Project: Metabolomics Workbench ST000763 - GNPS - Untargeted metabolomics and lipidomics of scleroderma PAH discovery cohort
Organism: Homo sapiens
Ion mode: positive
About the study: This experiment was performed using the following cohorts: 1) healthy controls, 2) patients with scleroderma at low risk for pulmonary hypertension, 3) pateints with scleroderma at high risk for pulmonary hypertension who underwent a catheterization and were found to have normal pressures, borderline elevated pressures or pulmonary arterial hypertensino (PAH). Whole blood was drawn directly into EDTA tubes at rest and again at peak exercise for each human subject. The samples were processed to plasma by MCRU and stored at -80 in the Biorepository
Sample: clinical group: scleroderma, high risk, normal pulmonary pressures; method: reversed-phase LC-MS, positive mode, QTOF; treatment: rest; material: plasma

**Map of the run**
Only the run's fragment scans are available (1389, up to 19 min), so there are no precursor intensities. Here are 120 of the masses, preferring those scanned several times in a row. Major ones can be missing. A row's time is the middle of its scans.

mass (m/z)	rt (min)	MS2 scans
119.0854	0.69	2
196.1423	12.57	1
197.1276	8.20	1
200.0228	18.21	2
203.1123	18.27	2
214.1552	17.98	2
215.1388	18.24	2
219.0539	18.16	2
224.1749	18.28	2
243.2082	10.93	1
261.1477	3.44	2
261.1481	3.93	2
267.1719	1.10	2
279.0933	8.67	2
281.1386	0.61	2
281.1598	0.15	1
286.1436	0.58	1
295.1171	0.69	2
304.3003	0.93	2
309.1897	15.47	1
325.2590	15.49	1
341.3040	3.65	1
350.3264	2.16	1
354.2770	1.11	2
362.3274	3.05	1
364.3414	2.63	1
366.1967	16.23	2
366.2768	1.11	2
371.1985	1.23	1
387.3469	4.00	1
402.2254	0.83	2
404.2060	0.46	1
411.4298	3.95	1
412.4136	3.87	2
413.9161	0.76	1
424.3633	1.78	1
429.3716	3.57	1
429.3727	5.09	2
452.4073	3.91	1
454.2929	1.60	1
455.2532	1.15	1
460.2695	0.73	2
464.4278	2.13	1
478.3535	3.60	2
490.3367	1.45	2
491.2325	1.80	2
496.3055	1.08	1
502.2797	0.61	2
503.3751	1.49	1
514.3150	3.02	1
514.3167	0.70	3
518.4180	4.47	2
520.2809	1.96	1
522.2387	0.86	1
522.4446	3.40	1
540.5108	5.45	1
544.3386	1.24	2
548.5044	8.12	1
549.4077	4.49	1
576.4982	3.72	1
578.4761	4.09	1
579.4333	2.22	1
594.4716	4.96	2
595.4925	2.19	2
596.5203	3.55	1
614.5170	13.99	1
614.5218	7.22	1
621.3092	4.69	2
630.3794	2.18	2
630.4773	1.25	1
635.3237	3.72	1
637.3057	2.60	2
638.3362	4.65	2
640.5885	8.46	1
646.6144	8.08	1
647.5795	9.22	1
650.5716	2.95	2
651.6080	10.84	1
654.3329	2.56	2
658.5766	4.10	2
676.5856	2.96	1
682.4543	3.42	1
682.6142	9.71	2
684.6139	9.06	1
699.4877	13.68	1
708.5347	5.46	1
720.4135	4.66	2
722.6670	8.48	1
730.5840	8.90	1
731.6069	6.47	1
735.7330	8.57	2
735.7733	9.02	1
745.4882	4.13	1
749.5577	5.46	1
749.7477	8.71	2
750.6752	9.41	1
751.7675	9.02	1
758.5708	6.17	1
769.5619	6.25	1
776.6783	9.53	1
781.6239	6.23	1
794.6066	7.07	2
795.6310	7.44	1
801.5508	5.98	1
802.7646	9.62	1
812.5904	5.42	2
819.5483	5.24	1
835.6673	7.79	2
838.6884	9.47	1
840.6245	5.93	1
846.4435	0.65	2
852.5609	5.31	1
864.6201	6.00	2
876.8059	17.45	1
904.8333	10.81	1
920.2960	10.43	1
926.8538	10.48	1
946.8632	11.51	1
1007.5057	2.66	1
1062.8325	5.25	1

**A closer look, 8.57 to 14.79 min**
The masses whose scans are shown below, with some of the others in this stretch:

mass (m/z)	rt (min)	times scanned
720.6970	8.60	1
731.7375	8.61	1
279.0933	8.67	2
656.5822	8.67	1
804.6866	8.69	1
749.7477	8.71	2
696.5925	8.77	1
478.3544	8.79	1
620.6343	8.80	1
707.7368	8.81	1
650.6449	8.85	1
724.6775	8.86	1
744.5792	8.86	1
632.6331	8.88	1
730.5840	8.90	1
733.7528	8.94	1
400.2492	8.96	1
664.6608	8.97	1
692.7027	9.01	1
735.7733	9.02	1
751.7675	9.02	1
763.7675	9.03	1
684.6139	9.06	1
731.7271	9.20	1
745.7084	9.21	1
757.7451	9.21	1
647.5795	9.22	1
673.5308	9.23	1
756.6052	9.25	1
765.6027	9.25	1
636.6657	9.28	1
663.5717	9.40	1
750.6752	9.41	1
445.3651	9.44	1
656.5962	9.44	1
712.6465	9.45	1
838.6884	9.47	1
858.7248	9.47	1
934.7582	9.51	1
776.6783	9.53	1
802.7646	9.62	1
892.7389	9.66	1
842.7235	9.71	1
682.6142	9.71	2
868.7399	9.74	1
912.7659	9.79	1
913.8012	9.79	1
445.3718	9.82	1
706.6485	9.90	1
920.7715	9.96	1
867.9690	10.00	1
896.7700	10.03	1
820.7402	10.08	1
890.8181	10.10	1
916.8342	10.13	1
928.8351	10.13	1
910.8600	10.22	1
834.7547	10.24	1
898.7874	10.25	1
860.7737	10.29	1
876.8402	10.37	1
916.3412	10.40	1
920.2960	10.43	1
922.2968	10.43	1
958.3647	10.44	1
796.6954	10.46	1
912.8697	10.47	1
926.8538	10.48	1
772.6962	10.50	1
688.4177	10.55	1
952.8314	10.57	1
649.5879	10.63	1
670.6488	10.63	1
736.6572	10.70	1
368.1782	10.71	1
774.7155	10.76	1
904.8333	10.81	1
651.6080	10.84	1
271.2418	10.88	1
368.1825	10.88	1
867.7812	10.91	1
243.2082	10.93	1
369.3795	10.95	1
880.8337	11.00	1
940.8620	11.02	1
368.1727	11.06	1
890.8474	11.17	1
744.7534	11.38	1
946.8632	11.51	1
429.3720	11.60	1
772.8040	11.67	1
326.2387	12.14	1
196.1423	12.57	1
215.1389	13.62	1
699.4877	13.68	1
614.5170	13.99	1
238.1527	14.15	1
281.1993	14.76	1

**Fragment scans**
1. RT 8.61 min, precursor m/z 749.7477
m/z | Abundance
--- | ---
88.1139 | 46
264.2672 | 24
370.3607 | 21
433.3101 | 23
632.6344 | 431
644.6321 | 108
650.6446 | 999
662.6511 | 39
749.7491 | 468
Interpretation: A weak lead: Cer 48:2;O2, C48H93NO3, [M+NH4]+. A better scan would help confirm this.
Peak assignments:
m/z 632.6344 C42H82NO2+ (loss of C6H15NO)
m/z 650.6446 C42H84NO3+ (loss of C6H13N)
m/z 749.7491 C48H97N2O3+ (precursor)

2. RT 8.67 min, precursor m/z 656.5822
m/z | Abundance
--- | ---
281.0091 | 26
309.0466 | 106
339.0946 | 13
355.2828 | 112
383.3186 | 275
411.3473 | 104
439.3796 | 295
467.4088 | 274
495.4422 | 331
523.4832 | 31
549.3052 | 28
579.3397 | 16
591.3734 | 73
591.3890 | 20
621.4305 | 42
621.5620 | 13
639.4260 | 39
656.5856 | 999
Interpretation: Lipid: TG 36:0 (C39H74O6, [M+NH4]+). Sum composition; the individual chains are not resolved.
Peak assignments:
m/z 355.2828 C21H39O4+
m/z 411.3473 C25H47O4+
m/z 439.3796 C27H51O4+
m/z 467.4088 C29H55O4+ (loss of C10H23NO2)
m/z 495.4422 C31H59O4+ (loss of C8H19NO2)
m/z 656.5856 C39H78NO6+ (precursor)

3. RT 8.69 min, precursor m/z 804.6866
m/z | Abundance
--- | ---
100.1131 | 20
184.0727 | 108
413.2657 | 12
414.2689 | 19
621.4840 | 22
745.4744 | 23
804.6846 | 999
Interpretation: Level 3: PC O-38:0 | C46H94NO7P | [M+H]+.
Peak assignments:
m/z 100.1131 C6H14N+
m/z 184.0727 C5H15NO4P+
m/z 413.2657 C19H42O7P+
m/z 621.4840 C34H70O7P+ (loss of C12H25N)
m/z 804.6846 C46H95NO7P+ (precursor)

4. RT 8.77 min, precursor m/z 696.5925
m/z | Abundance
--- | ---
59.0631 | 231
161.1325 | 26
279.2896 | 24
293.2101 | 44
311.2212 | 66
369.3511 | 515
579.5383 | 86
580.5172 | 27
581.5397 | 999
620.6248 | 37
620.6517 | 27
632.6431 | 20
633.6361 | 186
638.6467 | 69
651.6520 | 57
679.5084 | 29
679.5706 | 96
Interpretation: Ion formula C45H78NO4+; adduct and structure open. Class: Steroids and steroid derivatives.
Peak assignments:
m/z 293.2101 C18H29O3+
m/z 311.2212 C18H31O4+
m/z 369.3511 C27H45+
m/z 679.5706 C45H75O4+ (loss of NH3)

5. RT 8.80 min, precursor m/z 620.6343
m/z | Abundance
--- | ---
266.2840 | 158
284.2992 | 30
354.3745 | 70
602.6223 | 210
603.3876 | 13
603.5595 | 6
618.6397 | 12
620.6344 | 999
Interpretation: Ion formula C41H82NO2+; adduct and structure open. Class: Sphingolipids.
Peak assignments:
m/z 266.2840 C18H36N+
m/z 354.3745 C23H48NO+
m/z 602.6223 C41H80NO+ (loss of H2O)
m/z 620.6344 C41H82NO2+ (precursor)

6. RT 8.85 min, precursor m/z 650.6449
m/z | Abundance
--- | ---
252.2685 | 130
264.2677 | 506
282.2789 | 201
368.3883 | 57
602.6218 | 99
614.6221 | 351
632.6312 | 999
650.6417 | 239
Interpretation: ceramide; Cer 18:1;O2/24:0; C42H83NO3; [M+H]+.
Peak assignments:
m/z 252.2685 C17H34N+
m/z 264.2677 C18H34N+
m/z 282.2789 C18H36NO+
m/z 368.3883 C24H50NO+
m/z 602.6218 C41H80NO+ (loss of CH4O2)
m/z 614.6221 C42H80NO+ (loss of 2 H2O)
m/z 650.6417 C42H84NO3+ (precursor)

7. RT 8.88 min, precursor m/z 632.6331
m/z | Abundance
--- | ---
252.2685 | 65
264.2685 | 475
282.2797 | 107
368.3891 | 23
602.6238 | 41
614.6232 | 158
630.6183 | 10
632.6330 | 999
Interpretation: Elutes with scan 6, and together they fit one molecule, C42H83NO3, as [M+H]+ there and [M+H-H2O]+ here. That would make the ion C42H82NO2+.
Peak assignments:
m/z 252.2685 C17H34N+
m/z 264.2685 C18H34N+
m/z 282.2797 C18H36NO+
m/z 368.3891 C24H50NO+
m/z 602.6238 C41H80NO+ (loss of CH2O)
m/z 614.6232 C42H80NO+ (loss of H2O)
m/z 632.6330 C42H82NO2+ (precursor)

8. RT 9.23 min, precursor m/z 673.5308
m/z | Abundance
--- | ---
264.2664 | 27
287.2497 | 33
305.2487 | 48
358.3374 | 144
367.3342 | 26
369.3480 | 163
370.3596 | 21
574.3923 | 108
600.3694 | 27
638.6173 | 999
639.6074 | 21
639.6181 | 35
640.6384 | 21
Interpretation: Likely inorganic or metal-containing ion.

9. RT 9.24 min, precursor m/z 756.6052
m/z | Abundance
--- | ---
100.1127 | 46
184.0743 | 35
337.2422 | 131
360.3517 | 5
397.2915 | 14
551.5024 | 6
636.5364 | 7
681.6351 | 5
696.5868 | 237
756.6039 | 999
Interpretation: Mass differences fit C2H4O2 to 696.5868. Fragments with one fitting formula: 100.1127 C6H14N+. Tentative formulas, best first: C47H83NO4P+, score 0.10. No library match.

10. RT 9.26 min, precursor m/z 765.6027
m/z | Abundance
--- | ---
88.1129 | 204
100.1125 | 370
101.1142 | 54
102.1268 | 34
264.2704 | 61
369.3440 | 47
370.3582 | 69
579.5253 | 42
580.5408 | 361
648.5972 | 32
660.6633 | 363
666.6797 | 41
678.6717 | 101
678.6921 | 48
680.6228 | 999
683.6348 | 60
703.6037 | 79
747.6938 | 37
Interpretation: Best ion formula, uncertain: C47H82NaO6+. Another ion of the same compound would help confirm this.

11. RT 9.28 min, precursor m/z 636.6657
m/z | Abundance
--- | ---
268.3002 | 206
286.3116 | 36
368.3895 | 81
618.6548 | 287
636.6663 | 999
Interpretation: Tentatively N-[(2S,3R)-3-hydroxyoctadecan-2-yl]tetracosanamide, CCCCCCCCCCCCCCCCCCCCCCCC(=O)NC(C)C(O)CCCCCCCCCCCCCCC or a related isomer (C42H85NO2, [M+H]+).
Peak assignments:
m/z 268.3002 C18H38N+
m/z 286.3116 C18H40NO+
m/z 368.3895 C24H50NO+
m/z 618.6548 C42H84NO+ (loss of H2O)
m/z 636.6663 C42H86NO2+ (precursor)

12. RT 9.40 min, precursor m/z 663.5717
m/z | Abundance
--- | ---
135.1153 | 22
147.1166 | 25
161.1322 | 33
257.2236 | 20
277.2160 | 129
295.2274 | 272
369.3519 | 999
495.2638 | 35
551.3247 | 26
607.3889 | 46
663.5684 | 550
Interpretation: Likely formula C45H74O3 ([M+H]+, ion C45H75O3+). Class: Steroids and steroid derivatives.
Peak assignments:
m/z 277.2160 C18H29O2+
m/z 295.2274 C18H31O3+
m/z 369.3519 C27H45+
m/z 663.5684 C45H75O3+ (precursor)
Possible structures for C45H74O3 [M+H]+ (probability):
CCCCCc1oc(CCCCCCC(=O)OC2CCC3(C)C(=CCC4C3CCC3(C)C(C(C)CCCC(C)C)CCC43)C2)c(C)c1C (14%)
other (86%)

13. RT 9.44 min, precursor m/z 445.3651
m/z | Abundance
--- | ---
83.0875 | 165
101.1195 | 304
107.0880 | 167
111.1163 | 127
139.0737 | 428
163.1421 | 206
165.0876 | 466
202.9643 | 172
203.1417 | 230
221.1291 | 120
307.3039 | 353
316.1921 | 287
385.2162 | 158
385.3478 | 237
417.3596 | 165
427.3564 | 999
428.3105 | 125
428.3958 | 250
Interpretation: Best ion formula, uncertain: C29H49O3+. A better scan would help confirm this.

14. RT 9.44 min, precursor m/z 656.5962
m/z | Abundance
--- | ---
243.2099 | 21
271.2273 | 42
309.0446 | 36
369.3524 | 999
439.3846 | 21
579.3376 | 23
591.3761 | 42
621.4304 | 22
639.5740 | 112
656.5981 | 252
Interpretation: Likely formula C43H74O3 ([M+NH4]+, ion C43H78NO3+). Class: Steroids and steroid derivatives.
Peak assignments:
m/z 271.2273 C16H31O3+
m/z 369.3524 C27H45+
m/z 639.5740 C43H75O3+ (loss of NH3)
m/z 656.5981 C43H78NO3+ (precursor)

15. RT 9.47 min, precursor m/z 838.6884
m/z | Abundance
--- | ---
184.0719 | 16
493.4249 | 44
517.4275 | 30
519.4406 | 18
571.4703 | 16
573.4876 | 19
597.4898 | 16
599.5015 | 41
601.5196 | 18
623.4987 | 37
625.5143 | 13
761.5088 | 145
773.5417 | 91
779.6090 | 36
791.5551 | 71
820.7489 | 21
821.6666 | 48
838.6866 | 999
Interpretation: Formula only (level 4): ion C53H92NO6+; adduct uncertain.
Peak assignments:
m/z 493.4249 C31H57O4+
m/z 517.4275 C33H57O4+
m/z 519.4406 C33H59O4+
m/z 571.4703 C37H63O4+
m/z 573.4876 C37H65O4+
m/z 597.4898 C39H65O4+
m/z 599.5015 C39H67O4+
m/z 601.5196 C39H69O4+
m/z 821.6666 C53H89O6+ (loss of NH3)
m/z 838.6866 C53H92NO6+ (precursor)

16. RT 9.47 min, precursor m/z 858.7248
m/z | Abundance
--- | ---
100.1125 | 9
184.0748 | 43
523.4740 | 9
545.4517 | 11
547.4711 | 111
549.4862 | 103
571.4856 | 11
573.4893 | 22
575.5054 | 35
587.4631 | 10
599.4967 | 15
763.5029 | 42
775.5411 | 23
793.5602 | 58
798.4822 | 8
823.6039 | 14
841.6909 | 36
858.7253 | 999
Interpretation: Fragments with one fitting formula: 100.1125 C6H14N+. No formula scored well. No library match.

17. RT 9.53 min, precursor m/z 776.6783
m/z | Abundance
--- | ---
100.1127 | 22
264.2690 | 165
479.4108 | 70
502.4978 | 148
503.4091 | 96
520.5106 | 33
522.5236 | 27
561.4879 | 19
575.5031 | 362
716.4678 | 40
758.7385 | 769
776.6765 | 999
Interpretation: Ion formula C48H90NO6+; adduct and structure open.
Peak assignments:
m/z 264.2690 C18H34N+
m/z 479.4108 C30H55O4+
m/z 502.4978 C34H64NO+
m/z 503.4091 C32H55O4+
m/z 520.5106 C34H66NO2+
m/z 575.5031 C37H67O4+
m/z 776.6765 C48H90NO6+ (precursor)

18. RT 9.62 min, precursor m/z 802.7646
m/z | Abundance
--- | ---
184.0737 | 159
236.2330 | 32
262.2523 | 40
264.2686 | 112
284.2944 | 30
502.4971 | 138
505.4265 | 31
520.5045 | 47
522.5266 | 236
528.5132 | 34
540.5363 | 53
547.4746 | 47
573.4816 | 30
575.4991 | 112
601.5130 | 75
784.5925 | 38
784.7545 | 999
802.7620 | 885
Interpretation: Tentatively CCCCCCCCC=CCCCCCCCC(=O)OCC(NC(=O)CCCCCCCCCCCCCCC)C(O)C=CCCCCCCCCCCCCC or a related isomer (C52H99NO4, [M+H]+).
Peak assignments:
m/z 262.2523 C18H32N+
m/z 264.2686 C18H34N+
m/z 502.4971 C34H64NO+
m/z 522.5266 C34H68NO2+
m/z 540.5363 C34H70NO3+
m/z 547.4746 C35H63O4+
m/z 784.7545 C52H98NO3+ (loss of H2O)
m/z 802.7620 C52H100NO4+ (precursor)

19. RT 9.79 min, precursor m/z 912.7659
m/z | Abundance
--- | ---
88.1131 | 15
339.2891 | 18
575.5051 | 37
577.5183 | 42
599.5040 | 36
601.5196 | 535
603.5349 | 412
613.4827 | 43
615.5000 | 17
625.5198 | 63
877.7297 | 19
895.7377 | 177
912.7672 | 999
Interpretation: Best ion formula, uncertain: C57H102NO7+.
Peak assignments:
m/z 575.5051 C37H67O4+
m/z 577.5183 C37H69O4+
m/z 599.5040 C39H67O4+
m/z 601.5196 C39H69O4+
m/z 603.5349 C39H71O4+
m/z 613.4827 C39H65O5+
m/z 625.5198 C41H69O4+
m/z 895.7377 C57H99O7+ (loss of NH3)
m/z 912.7672 C57H102NO7+ (precursor)

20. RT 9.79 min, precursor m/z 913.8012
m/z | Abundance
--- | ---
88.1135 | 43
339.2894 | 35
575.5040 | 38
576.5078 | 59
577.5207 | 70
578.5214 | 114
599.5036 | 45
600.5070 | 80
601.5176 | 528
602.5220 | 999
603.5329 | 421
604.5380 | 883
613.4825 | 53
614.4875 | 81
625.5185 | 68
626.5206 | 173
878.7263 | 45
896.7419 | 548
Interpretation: Best ion formula, uncertain: C58H106NO6+. What was isolated is the M+1 isotope of that ion.

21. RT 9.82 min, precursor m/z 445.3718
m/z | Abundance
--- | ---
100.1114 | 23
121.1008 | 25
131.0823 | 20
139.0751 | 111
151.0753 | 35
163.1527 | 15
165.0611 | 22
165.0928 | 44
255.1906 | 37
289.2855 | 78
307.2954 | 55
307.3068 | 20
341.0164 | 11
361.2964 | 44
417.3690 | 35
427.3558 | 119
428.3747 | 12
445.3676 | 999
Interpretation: Fragments with one fitting formula: 121.1008 C9H13+, 100.1114 C6H14N+. No formula scored well. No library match.

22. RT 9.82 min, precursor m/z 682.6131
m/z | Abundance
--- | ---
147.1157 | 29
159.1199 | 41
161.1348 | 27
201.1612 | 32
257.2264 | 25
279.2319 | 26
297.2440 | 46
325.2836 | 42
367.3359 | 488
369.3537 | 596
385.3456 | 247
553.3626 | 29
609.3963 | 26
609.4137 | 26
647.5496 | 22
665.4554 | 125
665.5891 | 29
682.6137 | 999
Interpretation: Probably CE 18:2;O, C45H76O3, as [M+NH4]+.
Peak assignments:
m/z 257.2264 C19H29+
m/z 279.2319 C18H31O2+
m/z 297.2440 C18H33O3+
m/z 367.3359 C27H43+
m/z 369.3537 C27H45+
m/z 385.3456 C27H45O+
m/z 665.5891 C45H77O3+ (loss of NH3)
m/z 682.6137 C45H80NO3+ (precursor)

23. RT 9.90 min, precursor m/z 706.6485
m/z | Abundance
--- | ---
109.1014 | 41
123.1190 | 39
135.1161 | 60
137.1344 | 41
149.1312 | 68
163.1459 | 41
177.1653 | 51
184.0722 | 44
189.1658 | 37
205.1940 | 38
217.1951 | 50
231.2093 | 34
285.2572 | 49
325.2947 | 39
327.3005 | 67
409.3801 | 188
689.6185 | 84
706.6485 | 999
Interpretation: Best ion formula, uncertain: C48H84NO2+. A better scan would help confirm this.

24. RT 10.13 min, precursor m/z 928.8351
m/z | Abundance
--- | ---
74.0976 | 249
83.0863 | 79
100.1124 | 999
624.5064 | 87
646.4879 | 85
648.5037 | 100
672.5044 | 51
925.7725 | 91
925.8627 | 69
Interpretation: Best ion formula, uncertain: C59H110NO6+.
Peak assignments:
m/z 83.0863 C6H11+

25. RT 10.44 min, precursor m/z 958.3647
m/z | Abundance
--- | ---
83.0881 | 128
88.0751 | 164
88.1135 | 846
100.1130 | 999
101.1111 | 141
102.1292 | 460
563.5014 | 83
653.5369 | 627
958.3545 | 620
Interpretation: Fragments with one fitting formula: 100.1130 C6H14N+, 88.0751 C4H10NO+. No formula scored well. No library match.

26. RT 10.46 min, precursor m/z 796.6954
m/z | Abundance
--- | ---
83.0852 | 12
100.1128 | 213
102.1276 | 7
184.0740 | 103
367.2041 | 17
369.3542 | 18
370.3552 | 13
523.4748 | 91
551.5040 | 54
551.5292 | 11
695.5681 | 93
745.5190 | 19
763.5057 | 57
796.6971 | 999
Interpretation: Fragments with one fitting formula: 100.1128 C6H14N+, 83.0852 C6H11+. No formula scored well. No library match.

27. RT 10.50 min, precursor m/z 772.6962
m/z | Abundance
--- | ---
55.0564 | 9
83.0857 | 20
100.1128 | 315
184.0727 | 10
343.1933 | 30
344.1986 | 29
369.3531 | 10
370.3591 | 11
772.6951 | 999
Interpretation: Fragments with one fitting formula: 100.1128 C6H14N+, 83.0857 C6H11+. No formula scored well. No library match.

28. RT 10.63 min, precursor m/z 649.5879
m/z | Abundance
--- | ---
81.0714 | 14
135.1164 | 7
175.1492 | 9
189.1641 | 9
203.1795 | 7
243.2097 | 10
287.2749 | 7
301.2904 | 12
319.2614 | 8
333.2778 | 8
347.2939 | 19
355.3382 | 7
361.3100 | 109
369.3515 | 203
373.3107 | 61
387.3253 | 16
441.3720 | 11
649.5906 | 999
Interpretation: A weak lead: CE 18:2, C45H76O2, [M+H]+.
Peak assignments:
m/z 175.1492 C13H19+
m/z 189.1641 C14H21+
m/z 243.2097 C18H27+
m/z 301.2904 C22H37+
m/z 347.2939 C23H39O2+
m/z 361.3100 C24H41O2+
m/z 369.3515 C27H45+
m/z 373.3107 C25H41O2+
m/z 387.3253 C26H43O2+
m/z 441.3720 C30H49O2+
m/z 649.5906 C45H77O2+ (precursor)

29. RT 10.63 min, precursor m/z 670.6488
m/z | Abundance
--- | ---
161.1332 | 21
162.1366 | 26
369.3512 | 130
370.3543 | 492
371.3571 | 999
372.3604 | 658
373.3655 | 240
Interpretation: Best ion formula, uncertain: C45H84NO2+.

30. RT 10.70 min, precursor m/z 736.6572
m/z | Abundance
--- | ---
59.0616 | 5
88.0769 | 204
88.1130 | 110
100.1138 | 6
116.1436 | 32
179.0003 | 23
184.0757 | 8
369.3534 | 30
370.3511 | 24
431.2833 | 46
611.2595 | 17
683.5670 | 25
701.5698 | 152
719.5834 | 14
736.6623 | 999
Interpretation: Fragments with one fitting formula: 116.1436 C7H18N+, 88.1130 C5H14N+. No formula scored well. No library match.

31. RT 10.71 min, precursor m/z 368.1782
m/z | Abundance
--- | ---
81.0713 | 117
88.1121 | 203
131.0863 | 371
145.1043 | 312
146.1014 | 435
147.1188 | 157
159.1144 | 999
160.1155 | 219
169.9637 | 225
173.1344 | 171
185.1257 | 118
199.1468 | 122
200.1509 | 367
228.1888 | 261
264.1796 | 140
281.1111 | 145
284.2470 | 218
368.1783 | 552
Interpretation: Fragments with one fitting formula: 131.0863 C10H11+, 88.1121 C5H14N+. No formula scored well. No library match.

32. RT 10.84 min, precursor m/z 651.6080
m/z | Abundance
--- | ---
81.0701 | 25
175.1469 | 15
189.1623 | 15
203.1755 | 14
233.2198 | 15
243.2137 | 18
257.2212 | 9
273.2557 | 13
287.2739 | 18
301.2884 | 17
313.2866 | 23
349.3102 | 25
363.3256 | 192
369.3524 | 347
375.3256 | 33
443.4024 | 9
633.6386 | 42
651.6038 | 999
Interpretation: Tentative formulas, best first: C45H79O2+, score 0.79. Top candidate: [M+H]+ of C45H78O2. If C45H79O2+: fragment formulas: 375.3256 C25H43O2+, 369.3524 C27H45+, 363.3256 C24H43O2+, 349.3102 C23H41O2+, 301.2884 C22H37+, 287.2739 C21H35+, 81.0701 C6H9+. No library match.

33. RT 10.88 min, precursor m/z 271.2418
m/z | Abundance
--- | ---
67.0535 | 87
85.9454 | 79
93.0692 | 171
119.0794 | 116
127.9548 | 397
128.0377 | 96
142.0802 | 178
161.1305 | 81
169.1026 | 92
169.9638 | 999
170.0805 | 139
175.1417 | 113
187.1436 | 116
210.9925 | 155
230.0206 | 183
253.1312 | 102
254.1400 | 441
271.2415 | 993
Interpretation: Fragments with one fitting formula: 93.0692 C7H9+, 67.0535 C5H7+. No formula scored well. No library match.

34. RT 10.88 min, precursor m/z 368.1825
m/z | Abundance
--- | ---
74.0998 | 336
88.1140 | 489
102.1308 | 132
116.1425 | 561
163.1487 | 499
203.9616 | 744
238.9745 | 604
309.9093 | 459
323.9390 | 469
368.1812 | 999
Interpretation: Best ion formula, uncertain: C20H27NNaO4+. A better scan would help confirm this.

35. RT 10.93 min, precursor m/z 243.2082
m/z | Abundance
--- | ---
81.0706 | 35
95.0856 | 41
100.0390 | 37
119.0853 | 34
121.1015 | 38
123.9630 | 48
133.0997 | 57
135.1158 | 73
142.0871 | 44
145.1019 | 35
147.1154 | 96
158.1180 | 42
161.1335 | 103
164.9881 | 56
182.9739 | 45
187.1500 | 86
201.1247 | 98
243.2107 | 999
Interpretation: Fragments with one fitting formula: 158.1180 C8H16NO2+, 142.0871 C7H12NO2+, 121.1015 C9H13+, 100.0390 C4H6NO2+, 95.0856 C7H11+, 81.0706 C6H9+. No formula scored well. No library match.

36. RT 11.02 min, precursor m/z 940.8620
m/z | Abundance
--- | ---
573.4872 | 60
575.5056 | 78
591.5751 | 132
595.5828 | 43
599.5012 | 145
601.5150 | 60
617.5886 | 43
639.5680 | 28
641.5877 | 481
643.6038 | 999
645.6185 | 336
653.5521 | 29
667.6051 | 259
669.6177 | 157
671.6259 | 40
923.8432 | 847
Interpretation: Likely formula C61H110O5 ([M+NH4]+, ion C61H114NO5+).
Peak assignments:
m/z 573.4872 C37H65O4+
m/z 575.5056 C37H67O4+
m/z 595.5828 C42H75O+
m/z 599.5012 C39H67O4+
m/z 617.5886 C41H77O3+
m/z 641.5877 C43H77O3+
m/z 643.6038 C43H79O3+
m/z 645.6185 C43H81O3+
m/z 667.6051 C45H79O3+
m/z 669.6177 C45H81O3+
m/z 923.8432 C61H111O5+ (loss of NH3)

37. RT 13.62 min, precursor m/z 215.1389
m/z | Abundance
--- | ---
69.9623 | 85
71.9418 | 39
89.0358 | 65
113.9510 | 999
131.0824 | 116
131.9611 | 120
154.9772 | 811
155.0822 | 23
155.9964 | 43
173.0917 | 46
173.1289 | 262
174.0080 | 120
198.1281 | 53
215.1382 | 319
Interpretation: Best ion formula, uncertain: C10H19N2O3+. Another ion of the same compound would help confirm this. Some main peaks are unassigned, so the spectrum may be mixed.

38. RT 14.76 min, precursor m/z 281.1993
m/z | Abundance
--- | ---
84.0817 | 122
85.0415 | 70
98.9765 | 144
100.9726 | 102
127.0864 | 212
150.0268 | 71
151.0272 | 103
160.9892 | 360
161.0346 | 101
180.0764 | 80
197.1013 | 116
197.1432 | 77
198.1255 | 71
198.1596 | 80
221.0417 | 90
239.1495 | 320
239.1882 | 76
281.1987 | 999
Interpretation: Mass differences fit C2H2O to 239.1882. Fragments with one fitting formula: 84.0817 C5H10N+. No formula scored well. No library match.

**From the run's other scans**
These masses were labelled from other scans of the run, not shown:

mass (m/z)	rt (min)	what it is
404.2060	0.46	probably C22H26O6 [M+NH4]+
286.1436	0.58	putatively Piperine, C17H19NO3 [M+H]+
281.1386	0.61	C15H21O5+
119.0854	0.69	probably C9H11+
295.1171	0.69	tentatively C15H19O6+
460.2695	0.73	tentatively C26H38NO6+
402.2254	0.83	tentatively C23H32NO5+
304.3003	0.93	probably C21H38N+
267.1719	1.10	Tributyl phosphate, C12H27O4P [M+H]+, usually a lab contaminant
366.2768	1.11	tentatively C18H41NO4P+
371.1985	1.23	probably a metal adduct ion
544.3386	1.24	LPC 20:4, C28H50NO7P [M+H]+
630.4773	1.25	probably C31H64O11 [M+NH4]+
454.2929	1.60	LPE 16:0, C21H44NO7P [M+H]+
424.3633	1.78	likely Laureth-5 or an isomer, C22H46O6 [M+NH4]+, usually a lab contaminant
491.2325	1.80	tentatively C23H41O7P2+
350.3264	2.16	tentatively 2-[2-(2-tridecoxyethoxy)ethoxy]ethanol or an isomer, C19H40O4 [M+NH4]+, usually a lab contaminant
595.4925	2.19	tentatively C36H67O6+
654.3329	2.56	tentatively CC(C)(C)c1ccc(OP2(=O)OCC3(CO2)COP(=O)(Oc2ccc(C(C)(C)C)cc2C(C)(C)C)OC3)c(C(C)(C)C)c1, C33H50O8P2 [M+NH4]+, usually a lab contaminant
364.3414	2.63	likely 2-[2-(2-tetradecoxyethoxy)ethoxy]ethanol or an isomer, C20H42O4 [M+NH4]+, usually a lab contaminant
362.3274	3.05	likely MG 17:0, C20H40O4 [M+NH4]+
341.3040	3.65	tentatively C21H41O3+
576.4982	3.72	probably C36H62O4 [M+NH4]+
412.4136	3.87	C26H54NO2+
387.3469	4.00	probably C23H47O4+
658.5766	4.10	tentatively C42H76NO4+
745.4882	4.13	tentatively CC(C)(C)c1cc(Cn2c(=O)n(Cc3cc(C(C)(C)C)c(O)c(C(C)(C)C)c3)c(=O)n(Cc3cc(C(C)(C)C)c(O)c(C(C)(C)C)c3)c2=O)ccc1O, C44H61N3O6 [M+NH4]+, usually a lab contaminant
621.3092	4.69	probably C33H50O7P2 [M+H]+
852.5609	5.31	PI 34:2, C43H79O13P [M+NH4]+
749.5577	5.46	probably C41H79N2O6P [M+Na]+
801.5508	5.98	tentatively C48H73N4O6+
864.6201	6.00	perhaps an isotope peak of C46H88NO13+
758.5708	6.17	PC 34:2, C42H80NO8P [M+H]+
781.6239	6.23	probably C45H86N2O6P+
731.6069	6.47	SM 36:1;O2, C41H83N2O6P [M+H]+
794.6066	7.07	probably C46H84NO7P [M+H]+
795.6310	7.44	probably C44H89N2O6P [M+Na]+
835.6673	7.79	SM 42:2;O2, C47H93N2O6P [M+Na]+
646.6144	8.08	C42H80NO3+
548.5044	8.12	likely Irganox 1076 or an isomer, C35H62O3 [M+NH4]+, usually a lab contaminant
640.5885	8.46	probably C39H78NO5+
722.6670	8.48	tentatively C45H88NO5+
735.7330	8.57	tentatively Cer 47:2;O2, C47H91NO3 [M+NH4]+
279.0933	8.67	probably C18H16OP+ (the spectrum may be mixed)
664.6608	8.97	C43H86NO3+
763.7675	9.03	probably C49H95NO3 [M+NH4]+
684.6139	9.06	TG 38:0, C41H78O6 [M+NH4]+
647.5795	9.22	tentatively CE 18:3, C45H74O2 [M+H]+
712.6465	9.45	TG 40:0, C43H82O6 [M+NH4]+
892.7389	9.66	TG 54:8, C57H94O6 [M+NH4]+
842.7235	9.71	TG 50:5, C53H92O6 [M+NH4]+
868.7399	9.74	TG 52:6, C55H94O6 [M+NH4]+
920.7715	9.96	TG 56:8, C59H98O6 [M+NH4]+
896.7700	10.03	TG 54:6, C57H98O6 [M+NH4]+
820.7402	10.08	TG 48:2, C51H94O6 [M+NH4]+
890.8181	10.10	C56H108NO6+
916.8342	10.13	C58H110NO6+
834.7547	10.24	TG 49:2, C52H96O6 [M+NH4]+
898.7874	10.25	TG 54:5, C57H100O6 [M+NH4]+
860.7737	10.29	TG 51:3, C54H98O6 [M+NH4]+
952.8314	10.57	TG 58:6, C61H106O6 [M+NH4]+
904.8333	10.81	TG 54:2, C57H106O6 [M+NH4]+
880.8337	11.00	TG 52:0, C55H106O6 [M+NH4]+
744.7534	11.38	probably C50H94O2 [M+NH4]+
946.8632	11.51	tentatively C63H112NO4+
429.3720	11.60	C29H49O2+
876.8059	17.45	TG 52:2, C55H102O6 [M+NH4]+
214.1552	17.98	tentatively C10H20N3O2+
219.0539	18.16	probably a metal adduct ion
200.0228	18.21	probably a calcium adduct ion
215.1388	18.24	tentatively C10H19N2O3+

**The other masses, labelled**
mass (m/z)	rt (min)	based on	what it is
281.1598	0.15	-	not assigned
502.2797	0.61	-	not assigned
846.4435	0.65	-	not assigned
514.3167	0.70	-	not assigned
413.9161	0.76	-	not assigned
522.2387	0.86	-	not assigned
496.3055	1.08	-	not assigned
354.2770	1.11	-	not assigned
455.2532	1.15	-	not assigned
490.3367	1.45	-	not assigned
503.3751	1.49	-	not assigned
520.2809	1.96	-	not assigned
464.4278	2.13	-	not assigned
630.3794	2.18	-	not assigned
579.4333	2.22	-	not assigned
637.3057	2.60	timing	probably [M+H]+ of the molecule that gives 654.3329 (C33H50O8P2), usually a lab contaminant
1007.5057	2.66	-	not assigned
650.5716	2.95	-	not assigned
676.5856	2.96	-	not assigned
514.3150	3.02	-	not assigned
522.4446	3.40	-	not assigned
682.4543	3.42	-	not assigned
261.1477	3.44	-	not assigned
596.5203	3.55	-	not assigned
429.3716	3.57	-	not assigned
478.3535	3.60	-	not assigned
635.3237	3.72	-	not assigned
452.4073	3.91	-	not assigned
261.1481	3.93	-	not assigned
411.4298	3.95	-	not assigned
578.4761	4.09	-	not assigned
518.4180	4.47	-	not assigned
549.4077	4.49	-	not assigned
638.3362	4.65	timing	probably [M+NH4]+ of the molecule that gives 621.3092 (C33H50O7P2)
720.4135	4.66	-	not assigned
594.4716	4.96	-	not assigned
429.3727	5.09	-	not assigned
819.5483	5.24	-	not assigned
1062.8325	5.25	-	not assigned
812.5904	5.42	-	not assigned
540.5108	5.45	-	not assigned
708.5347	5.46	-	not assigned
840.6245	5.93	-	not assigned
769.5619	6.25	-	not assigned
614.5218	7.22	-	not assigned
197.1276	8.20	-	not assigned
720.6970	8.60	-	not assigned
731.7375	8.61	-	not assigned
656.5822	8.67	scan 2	TG 36:0, C39H74O6 [M+NH4]+
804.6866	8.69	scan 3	PC O-38:0, C46H94NO7P [M+H]+
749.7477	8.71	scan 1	tentatively Cer 48:2;O2, C48H93NO3 [M+NH4]+
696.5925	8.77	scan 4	C45H78NO4+
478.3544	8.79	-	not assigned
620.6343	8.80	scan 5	C41H82NO2+
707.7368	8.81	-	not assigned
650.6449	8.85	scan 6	Cer 18:1;O2/24:0, C42H83NO3 [M+H]+
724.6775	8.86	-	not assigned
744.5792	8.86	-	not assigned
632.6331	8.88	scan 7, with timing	probably [M+H-H2O]+ of the molecule that gives 650.6449 (Cer 18:1;O2/24:0)
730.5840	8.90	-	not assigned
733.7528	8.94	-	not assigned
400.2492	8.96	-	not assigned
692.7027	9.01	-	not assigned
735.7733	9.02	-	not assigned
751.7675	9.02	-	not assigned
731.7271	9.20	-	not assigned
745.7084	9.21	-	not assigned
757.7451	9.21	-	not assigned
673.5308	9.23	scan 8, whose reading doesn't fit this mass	not assigned
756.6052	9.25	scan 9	not assigned
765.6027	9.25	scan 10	tentatively C47H82NaO6+
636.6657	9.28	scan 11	tentatively N-[(2S,3R)-3-hydroxyoctadecan-2-yl]tetracosanamide or an isomer, C42H85NO2 [M+H]+
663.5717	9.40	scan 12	probably C45H74O3 [M+H]+
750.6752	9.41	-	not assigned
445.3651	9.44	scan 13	tentatively C29H49O3+
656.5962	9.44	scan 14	probably C43H74O3 [M+NH4]+
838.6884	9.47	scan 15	C53H92NO6+
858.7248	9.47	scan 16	not assigned
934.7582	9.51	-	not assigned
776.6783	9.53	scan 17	C48H90NO6+
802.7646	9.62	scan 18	tentatively CCCCCCCCC=CCCCCCCCC(=O)OCC(NC(=O)CCCCCCCCCCCCCCC)C(O)C=CCCCCCCCCCCCCC or an isomer, C52H99NO4 [M+H]+
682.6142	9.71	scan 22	likely CE 18:2;O, C45H76O3 [M+NH4]+
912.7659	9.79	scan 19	tentatively C57H102NO7+
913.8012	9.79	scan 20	perhaps an isotope peak of C58H106NO6+
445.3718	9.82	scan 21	not assigned
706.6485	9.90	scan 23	tentatively C48H84NO2+
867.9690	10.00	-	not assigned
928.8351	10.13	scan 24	tentatively C59H110NO6+
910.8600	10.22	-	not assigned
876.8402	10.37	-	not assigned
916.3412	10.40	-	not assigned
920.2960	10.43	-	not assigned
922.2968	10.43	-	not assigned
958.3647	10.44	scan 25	not assigned
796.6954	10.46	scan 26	not assigned
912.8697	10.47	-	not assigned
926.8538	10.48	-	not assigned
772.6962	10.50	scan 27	not assigned
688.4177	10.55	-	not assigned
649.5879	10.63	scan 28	tentatively CE 18:2, C45H76O2 [M+H]+
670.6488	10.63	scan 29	tentatively C45H84NO2+
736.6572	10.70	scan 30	not assigned
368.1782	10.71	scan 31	not assigned
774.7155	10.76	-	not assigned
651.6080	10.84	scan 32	not assigned
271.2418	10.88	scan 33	not assigned
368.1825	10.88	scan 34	tentatively C20H27NNaO4+
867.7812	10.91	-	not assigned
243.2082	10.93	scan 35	not assigned
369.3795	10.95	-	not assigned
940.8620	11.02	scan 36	probably C61H110O5 [M+NH4]+
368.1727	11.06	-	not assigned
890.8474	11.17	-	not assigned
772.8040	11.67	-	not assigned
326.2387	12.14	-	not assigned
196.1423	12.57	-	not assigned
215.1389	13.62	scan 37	tentatively C10H19N2O3+ (the spectrum may be mixed)
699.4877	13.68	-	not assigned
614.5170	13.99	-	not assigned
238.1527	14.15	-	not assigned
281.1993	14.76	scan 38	not assigned
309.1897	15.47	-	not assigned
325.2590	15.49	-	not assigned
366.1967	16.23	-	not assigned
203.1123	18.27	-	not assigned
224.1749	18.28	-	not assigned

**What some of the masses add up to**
- At 2.56 min, 2 masses probably come from one molecule, tentatively CC(C)(C)c1ccc(OP2(=O)OCC3(CO2)COP(=O)(Oc2ccc(C(C)(C)C)cc2C(C)(C)C)OC3)c(C(C)(C)C)c1 (C33H50O8P2), usually a lab contaminant: 654.3329 [M+NH4]+ and 637.3057 [M+H]+.
- At 4.69 min, 2 masses probably come from one molecule, C33H50O7P2: 621.3092 [M+H]+ and 638.3362 [M+NH4]+.
- At 8.85 min, 2 masses probably come from one molecule, Cer 18:1;O2/24:0 (C42H83NO3): 650.6449 [M+H]+ and 632.6331 [M+H-H2O]+.